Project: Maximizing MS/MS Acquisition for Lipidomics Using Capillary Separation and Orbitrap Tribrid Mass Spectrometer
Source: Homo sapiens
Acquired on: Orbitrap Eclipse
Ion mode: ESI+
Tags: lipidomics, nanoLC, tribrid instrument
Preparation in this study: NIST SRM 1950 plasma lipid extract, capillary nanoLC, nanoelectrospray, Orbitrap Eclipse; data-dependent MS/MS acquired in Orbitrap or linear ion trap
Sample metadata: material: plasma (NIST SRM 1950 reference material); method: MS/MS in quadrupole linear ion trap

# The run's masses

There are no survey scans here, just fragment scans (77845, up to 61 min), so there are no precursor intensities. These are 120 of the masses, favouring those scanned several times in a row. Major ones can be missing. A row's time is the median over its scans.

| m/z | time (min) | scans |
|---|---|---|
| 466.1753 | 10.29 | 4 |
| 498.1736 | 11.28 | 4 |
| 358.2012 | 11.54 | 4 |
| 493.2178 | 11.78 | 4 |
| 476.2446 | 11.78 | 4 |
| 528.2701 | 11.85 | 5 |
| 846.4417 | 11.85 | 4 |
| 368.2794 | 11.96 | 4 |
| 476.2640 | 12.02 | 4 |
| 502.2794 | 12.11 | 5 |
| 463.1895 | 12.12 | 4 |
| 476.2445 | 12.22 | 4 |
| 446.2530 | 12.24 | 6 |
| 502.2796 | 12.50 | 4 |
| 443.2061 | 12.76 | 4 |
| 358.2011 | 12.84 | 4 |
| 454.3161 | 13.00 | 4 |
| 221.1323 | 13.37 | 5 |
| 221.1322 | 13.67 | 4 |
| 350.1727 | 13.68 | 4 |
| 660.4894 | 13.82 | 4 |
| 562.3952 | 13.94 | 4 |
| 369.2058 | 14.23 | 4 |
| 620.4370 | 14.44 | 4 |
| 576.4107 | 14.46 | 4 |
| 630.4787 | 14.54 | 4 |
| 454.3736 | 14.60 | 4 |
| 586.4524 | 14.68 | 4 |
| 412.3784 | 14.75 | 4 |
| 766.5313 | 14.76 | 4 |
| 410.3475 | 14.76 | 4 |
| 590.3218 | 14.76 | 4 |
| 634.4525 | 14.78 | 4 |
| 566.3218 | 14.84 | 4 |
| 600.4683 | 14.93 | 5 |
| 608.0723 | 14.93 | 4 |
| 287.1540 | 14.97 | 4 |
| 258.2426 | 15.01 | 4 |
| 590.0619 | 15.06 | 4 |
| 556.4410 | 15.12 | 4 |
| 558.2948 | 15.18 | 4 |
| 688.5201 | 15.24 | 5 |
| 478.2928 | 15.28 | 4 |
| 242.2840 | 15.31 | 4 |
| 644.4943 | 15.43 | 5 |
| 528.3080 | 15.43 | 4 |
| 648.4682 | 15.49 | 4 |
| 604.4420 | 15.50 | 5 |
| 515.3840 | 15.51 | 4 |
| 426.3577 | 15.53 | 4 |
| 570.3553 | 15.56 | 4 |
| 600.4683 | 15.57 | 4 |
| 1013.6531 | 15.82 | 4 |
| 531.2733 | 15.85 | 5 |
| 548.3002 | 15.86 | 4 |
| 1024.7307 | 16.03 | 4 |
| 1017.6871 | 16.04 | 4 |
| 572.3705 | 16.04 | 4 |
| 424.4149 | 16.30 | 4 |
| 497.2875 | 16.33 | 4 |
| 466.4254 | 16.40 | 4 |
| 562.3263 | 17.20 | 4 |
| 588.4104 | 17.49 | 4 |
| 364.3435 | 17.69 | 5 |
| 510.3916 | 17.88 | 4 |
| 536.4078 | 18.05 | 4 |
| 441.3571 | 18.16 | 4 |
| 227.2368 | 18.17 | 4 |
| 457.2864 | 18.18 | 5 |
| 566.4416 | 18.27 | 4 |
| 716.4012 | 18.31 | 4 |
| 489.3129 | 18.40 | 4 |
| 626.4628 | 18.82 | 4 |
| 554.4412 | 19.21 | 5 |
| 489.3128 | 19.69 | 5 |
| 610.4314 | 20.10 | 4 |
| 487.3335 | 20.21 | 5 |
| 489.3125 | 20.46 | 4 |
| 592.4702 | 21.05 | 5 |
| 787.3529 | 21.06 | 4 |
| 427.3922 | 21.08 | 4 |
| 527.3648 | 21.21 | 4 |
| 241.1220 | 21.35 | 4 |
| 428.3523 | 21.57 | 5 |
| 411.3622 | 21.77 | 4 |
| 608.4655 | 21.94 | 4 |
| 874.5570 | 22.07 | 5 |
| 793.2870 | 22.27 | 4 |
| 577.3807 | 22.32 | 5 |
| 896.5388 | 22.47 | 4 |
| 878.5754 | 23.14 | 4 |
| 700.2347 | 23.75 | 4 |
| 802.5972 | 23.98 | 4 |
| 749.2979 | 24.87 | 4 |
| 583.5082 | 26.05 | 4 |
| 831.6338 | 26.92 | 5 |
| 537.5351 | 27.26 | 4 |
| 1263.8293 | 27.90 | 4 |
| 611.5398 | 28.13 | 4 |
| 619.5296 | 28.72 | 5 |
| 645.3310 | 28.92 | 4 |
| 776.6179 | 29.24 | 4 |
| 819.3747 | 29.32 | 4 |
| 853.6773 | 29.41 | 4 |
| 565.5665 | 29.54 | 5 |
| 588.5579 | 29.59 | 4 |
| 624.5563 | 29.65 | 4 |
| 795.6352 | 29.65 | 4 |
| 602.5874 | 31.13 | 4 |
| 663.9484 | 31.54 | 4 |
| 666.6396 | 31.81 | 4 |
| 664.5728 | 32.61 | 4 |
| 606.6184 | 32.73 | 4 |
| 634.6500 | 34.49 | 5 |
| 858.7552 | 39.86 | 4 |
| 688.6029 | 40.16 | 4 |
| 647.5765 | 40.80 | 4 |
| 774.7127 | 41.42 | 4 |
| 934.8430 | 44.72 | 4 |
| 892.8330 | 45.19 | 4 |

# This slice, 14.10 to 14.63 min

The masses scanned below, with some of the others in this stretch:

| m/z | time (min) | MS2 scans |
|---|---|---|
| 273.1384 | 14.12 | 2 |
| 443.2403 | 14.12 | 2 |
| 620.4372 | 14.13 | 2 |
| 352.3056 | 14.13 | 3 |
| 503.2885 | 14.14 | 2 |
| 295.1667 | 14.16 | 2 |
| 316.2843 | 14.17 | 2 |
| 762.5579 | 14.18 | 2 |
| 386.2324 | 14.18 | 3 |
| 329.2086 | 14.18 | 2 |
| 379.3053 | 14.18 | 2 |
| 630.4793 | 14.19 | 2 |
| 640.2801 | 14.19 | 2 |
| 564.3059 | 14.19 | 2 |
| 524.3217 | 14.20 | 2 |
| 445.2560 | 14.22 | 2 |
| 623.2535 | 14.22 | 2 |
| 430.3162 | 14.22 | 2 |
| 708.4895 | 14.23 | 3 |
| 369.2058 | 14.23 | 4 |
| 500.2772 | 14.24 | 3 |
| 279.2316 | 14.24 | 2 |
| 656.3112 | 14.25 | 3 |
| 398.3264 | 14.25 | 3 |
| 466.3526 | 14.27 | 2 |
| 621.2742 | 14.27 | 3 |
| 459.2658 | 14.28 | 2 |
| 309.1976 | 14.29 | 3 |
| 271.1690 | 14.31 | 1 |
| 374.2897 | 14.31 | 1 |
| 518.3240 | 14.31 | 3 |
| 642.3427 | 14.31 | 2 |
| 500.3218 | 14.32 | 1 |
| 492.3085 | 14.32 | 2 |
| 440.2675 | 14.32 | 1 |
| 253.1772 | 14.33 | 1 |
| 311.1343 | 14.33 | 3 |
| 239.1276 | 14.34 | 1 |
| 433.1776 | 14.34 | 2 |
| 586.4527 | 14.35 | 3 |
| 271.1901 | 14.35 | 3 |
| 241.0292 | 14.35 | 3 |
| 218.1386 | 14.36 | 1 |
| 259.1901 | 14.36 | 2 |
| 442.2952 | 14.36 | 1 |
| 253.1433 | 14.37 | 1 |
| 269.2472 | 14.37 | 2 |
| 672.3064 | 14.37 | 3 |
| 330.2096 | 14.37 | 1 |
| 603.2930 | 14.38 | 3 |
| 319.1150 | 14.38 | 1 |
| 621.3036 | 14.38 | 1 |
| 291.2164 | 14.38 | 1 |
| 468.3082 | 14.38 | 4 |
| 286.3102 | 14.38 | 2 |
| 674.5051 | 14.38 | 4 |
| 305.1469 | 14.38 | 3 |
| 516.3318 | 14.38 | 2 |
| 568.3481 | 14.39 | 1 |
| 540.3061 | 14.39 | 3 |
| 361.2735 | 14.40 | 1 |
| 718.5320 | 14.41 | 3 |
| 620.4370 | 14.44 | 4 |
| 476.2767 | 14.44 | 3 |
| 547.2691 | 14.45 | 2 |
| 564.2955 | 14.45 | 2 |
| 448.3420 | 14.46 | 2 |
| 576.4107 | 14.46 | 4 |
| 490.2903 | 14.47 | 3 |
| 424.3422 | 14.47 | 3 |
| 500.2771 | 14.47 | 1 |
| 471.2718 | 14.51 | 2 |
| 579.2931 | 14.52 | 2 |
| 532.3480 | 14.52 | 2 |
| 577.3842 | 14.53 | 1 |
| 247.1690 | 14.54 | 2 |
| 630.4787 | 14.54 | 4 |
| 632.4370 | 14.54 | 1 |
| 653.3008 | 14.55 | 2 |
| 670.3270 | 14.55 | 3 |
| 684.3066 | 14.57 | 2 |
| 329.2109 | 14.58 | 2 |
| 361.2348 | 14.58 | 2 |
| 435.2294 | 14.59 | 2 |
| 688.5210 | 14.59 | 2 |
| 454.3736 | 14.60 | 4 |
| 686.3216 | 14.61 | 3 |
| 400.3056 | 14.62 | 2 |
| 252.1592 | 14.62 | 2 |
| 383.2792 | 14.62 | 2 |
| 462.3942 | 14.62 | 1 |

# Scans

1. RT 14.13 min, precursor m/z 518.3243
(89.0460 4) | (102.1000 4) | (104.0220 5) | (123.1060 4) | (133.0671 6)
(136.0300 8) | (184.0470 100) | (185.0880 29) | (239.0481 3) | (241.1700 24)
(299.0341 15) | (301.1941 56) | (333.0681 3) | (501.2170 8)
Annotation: Ion formula C26H49NO7P+; adduct and structure open. This scan alone may not settle the call. Some main peaks are unassigned, so the spectrum may be mixed.

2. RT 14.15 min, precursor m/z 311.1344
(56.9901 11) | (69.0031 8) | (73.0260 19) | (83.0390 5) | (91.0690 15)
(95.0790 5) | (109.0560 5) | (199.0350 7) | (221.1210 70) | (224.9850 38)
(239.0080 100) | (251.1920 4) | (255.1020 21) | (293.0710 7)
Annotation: Reads as siloxane background ion. This scan alone may not settle the call. Confidence 0.93.

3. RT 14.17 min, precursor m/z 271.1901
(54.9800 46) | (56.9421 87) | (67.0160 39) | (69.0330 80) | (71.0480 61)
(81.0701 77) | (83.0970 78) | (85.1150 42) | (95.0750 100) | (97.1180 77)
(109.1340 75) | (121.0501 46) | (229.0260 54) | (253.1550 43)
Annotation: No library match. No confident formula.

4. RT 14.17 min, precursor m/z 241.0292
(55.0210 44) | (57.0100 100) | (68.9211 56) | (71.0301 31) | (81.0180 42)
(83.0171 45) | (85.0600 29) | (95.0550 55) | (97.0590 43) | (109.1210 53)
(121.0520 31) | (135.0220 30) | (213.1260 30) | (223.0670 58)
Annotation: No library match. No confident formula.

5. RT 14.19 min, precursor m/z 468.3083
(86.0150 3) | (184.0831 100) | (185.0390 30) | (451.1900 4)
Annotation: Ion formula C22H47NO7P+; adduct and structure open. This scan alone may not settle the call.

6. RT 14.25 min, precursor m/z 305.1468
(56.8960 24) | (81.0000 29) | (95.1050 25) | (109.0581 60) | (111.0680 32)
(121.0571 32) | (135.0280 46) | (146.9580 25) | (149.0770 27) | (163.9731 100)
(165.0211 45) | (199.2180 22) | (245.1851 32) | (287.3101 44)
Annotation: Best ion formula, uncertain: C14H22N2NaO4+. Another ion of the same compound would help confirm this.

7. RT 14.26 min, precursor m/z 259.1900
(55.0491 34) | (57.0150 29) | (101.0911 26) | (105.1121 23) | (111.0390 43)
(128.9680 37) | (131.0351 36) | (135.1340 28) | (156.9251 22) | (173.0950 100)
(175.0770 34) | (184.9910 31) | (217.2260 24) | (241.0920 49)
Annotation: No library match. No confident formula.

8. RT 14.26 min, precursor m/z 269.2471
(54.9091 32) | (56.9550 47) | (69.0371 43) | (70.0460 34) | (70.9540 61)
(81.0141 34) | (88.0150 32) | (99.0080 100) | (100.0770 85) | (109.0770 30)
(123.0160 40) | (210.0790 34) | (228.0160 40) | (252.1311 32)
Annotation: Best ion formula, uncertain: C17H33O2+. This scan alone may not settle the call. Some main peaks are unassigned, so the spectrum may be mixed.

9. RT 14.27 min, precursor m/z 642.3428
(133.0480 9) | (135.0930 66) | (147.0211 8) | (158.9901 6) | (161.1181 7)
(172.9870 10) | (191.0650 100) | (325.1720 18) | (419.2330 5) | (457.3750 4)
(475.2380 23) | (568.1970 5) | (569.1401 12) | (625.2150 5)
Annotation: Ion formula C39H48NO7+; adduct and structure open. This scan alone may not settle the call. Some main peaks are unassigned, so the spectrum may be mixed.

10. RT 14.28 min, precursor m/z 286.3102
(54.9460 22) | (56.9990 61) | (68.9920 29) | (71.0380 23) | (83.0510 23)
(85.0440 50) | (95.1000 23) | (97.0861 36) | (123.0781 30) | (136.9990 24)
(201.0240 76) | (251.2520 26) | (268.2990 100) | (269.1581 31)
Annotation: Best ion formula, uncertain: C18H40NO+. Some main peaks are unassigned, so the spectrum may be mixed.

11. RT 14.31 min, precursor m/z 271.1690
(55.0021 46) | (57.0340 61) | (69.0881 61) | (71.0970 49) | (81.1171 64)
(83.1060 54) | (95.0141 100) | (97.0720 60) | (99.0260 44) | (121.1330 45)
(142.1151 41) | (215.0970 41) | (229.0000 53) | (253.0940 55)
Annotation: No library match. No confident formula.

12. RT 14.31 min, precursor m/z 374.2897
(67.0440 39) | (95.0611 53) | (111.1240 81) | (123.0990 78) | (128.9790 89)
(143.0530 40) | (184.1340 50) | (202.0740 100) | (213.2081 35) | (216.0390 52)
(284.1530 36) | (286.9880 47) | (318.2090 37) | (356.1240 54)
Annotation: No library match. No confident formula.

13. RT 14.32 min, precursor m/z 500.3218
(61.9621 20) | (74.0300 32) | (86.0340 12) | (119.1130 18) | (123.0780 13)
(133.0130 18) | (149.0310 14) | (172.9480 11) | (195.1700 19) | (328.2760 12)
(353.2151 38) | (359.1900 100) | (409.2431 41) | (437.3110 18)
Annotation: Best ion formula, uncertain: C26H46NO8+. Some main peaks are unassigned, so the spectrum may be mixed.

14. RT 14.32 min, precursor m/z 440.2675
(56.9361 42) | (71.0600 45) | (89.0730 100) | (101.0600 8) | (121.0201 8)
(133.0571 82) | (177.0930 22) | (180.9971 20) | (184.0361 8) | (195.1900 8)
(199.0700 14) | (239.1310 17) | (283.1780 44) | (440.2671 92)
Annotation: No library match. No confident formula.

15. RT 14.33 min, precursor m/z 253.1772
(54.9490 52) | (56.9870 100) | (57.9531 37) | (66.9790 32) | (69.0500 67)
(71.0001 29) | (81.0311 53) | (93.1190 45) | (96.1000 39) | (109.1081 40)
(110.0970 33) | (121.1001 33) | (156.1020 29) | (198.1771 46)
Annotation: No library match. No confident formula.

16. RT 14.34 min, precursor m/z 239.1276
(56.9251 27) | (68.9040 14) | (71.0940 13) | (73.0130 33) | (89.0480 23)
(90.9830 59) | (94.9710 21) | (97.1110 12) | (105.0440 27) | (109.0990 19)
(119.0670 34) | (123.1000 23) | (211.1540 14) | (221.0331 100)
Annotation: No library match. No confident formula.

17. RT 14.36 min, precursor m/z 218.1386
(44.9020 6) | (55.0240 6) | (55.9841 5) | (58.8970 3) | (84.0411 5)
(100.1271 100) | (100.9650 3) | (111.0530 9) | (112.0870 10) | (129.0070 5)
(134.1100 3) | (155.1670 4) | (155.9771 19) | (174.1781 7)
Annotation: Best ion formula, uncertain: C10H20NO4+. Some main peaks are unassigned, so the spectrum may be mixed.

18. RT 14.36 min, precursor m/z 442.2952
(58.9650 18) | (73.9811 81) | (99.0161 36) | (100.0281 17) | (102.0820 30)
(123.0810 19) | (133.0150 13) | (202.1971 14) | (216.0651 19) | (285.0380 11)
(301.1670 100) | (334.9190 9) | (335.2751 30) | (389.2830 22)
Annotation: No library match. No confident formula.

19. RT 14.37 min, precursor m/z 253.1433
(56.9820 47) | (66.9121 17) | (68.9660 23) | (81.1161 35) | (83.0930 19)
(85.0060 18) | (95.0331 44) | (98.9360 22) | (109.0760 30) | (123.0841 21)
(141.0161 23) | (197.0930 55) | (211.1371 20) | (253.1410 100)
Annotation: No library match. No confident formula.

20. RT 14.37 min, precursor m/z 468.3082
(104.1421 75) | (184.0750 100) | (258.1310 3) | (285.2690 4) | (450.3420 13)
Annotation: Ion formula C22H47NO7P+; adduct and structure open. Confidence 0.95. Likely class: Glycerophospholipids.
Fragment ions:
184.0750 C12H10NO+

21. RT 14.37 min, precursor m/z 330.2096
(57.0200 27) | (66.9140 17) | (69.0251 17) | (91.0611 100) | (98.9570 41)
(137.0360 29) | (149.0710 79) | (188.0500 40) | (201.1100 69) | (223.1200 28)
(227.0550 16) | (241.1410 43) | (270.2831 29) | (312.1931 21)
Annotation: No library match. No confident formula.

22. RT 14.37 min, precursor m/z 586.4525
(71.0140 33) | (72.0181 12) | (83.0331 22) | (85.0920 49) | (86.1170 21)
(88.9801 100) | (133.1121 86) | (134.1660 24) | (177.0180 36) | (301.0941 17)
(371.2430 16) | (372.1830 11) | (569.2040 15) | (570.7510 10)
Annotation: Ion formula C29H64NO10+; adduct and structure open. This scan alone may not settle the call. Some main peaks are unassigned, so the spectrum may be mixed.

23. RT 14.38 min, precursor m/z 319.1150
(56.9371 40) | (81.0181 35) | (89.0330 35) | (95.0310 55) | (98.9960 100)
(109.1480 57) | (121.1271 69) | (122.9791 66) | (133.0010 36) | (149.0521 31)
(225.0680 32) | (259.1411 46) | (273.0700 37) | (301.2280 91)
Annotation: Best ion formula, uncertain: C15H20NaO6+.

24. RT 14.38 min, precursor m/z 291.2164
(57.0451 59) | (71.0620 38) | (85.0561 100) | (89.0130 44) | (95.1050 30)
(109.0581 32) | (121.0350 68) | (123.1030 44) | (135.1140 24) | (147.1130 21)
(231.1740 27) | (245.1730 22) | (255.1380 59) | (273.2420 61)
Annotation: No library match. No confident formula. Losses from the precursor: C2H6O to 245.1730.

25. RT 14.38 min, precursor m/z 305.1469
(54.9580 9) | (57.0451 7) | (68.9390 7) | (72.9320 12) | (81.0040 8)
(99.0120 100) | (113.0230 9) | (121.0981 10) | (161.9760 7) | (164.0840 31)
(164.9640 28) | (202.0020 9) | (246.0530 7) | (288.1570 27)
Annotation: Best ion formula, uncertain: C14H22N2NaO4+. Another ion of the same compound would help confirm this. Some main peaks are unassigned, so the spectrum may be mixed.

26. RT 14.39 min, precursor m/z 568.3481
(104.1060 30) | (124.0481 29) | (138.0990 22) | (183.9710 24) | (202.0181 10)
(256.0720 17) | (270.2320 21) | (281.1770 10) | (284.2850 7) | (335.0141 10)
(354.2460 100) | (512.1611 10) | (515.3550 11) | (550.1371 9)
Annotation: Best ion formula, uncertain: C30H50NO9+.

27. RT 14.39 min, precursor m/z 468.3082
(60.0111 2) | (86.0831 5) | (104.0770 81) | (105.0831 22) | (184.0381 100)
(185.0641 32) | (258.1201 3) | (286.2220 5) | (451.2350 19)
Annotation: Ion formula C22H47NO7P+; adduct and structure open. This scan alone may not settle the call.

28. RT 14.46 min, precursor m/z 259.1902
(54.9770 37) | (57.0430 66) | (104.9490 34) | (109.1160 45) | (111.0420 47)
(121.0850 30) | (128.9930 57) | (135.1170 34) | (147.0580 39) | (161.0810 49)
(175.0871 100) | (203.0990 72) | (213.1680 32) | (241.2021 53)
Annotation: Best ion formula, uncertain: C14H27O4+.

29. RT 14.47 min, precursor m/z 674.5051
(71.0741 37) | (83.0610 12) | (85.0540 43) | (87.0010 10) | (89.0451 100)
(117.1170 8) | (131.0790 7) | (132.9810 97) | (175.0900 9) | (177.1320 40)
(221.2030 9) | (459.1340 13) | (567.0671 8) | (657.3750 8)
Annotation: Ion formula C33H72NO12+; adduct and structure open. This scan alone may not settle the call. Some main peaks are unassigned, so the spectrum may be mixed.

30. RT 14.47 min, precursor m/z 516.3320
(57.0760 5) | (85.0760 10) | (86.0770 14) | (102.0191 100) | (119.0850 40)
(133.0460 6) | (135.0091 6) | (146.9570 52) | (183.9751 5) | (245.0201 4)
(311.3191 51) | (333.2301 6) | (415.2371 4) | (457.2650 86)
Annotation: Best ion formula, uncertain: C30H46NO6+.

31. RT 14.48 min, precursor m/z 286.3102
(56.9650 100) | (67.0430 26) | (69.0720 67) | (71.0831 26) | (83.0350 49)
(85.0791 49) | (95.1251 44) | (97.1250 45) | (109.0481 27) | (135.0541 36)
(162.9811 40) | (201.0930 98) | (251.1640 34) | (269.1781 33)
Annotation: Best ion formula, uncertain: C18H40NO+. This scan alone may not settle the call. Some main peaks are unassigned, so the spectrum may be mixed.

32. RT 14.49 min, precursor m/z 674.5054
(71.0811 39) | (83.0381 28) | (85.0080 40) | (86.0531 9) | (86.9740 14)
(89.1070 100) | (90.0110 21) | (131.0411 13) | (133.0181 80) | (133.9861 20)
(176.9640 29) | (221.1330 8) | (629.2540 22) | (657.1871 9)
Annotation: Ion formula C33H72NO12+; adduct and structure open. This scan alone may not settle the call. Some main peaks are unassigned, so the spectrum may be mixed.

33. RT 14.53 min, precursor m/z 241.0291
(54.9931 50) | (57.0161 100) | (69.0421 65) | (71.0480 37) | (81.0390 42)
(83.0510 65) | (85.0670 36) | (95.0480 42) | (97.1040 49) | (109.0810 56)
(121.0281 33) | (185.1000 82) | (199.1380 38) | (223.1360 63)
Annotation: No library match. No confident formula.

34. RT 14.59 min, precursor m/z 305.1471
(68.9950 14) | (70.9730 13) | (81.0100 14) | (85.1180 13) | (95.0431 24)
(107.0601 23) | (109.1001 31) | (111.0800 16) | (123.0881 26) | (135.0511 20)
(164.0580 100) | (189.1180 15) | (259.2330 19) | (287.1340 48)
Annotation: Best ion formula, uncertain: C14H22N2NaO4+. Another ion of the same compound would help confirm this.

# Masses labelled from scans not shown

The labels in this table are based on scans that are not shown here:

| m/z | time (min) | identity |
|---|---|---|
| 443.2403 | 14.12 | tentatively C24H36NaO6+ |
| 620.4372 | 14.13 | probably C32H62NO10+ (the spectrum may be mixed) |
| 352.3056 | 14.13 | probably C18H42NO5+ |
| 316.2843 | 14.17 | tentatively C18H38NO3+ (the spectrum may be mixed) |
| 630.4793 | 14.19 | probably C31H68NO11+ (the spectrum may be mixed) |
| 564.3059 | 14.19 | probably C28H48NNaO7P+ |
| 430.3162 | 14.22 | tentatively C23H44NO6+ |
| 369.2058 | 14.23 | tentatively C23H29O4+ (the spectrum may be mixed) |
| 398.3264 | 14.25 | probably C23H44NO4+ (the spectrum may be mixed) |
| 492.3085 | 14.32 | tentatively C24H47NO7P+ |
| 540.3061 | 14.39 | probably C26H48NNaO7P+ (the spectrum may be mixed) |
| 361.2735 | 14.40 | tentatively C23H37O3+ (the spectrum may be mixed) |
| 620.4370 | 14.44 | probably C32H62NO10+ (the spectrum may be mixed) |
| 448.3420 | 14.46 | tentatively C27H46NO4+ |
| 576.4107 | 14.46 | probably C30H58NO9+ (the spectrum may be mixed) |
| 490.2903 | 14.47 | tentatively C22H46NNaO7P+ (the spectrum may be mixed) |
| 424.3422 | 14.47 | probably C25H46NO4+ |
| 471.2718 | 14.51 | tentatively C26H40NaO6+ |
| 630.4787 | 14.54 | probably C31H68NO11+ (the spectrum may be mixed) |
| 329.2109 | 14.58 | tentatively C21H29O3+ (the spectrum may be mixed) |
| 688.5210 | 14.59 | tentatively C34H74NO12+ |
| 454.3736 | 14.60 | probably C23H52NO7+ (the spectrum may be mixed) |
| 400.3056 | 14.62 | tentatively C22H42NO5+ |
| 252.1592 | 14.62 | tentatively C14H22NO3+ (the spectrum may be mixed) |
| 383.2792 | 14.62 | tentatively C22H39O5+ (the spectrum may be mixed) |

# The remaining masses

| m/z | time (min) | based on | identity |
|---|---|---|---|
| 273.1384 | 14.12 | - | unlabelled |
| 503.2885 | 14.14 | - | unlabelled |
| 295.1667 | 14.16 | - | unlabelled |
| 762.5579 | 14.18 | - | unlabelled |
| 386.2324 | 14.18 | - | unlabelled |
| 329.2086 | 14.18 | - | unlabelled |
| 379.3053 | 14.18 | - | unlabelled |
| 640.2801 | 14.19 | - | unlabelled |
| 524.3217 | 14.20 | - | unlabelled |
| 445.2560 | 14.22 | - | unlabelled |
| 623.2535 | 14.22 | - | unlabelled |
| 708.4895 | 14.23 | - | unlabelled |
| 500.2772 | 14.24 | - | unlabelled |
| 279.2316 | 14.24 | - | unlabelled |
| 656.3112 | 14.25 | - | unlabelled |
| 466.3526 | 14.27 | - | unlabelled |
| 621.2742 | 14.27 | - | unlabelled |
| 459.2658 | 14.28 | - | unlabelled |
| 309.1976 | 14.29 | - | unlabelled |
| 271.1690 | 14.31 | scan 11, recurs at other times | unlabelled (perhaps background, or a peak's tail) |
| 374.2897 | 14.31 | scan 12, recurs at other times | unlabelled (perhaps background, or a peak's tail) |
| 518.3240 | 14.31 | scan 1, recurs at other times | probably C26H49NO7P+ (the spectrum may be mixed) (perhaps background, or a peak's tail) |
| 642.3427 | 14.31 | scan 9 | probably C39H48NO7+ (the spectrum may be mixed) |
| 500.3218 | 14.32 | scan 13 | tentatively C26H46NO8+ (the spectrum may be mixed) |
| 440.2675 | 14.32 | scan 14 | unlabelled |
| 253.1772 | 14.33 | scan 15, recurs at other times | unlabelled (perhaps background, or a peak's tail) |
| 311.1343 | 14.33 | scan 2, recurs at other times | probably a siloxane background ion (perhaps background, or a peak's tail) |
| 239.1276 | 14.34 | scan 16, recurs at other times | unlabelled (perhaps background, or a peak's tail) |
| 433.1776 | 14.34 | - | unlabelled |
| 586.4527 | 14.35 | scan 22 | probably C29H64NO10+ (the spectrum may be mixed) |
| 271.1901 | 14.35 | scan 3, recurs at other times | unlabelled (perhaps background, or a peak's tail) |
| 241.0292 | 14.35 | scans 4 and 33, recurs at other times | unlabelled (perhaps background, or a peak's tail) |
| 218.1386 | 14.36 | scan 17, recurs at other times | tentatively C10H20NO4+ (the spectrum may be mixed) (perhaps background, or a peak's tail) |
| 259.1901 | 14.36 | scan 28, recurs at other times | tentatively C14H27O4+ (perhaps background, or a peak's tail) |
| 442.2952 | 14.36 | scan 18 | unlabelled |
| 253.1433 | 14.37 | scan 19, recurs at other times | unlabelled (perhaps background, or a peak's tail) |
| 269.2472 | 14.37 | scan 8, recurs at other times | tentatively C17H33O2+ (the spectrum may be mixed) (perhaps background, or a peak's tail) |
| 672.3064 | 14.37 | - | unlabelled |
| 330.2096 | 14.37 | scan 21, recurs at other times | unlabelled (perhaps background, or a peak's tail) |
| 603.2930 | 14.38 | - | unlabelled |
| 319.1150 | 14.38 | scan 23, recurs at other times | tentatively C15H20NaO6+ (perhaps background, or a peak's tail) |
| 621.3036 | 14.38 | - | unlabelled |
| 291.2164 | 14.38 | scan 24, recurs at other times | unlabelled (perhaps background, or a peak's tail) |
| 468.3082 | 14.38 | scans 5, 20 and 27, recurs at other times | probably C22H47NO7P+ (perhaps background, or a peak's tail) |
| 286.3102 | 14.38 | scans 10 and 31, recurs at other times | tentatively C18H40NO+ (the spectrum may be mixed) (perhaps background, or a peak's tail) |
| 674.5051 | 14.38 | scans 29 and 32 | probably C33H72NO12+ (the spectrum may be mixed) |
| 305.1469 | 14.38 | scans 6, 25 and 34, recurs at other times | tentatively C14H22N2NaO4+ (perhaps background, or a peak's tail) |
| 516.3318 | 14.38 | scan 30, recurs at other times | tentatively C30H46NO6+ (perhaps background, or a peak's tail) |
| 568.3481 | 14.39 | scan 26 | tentatively C30H50NO9+ |
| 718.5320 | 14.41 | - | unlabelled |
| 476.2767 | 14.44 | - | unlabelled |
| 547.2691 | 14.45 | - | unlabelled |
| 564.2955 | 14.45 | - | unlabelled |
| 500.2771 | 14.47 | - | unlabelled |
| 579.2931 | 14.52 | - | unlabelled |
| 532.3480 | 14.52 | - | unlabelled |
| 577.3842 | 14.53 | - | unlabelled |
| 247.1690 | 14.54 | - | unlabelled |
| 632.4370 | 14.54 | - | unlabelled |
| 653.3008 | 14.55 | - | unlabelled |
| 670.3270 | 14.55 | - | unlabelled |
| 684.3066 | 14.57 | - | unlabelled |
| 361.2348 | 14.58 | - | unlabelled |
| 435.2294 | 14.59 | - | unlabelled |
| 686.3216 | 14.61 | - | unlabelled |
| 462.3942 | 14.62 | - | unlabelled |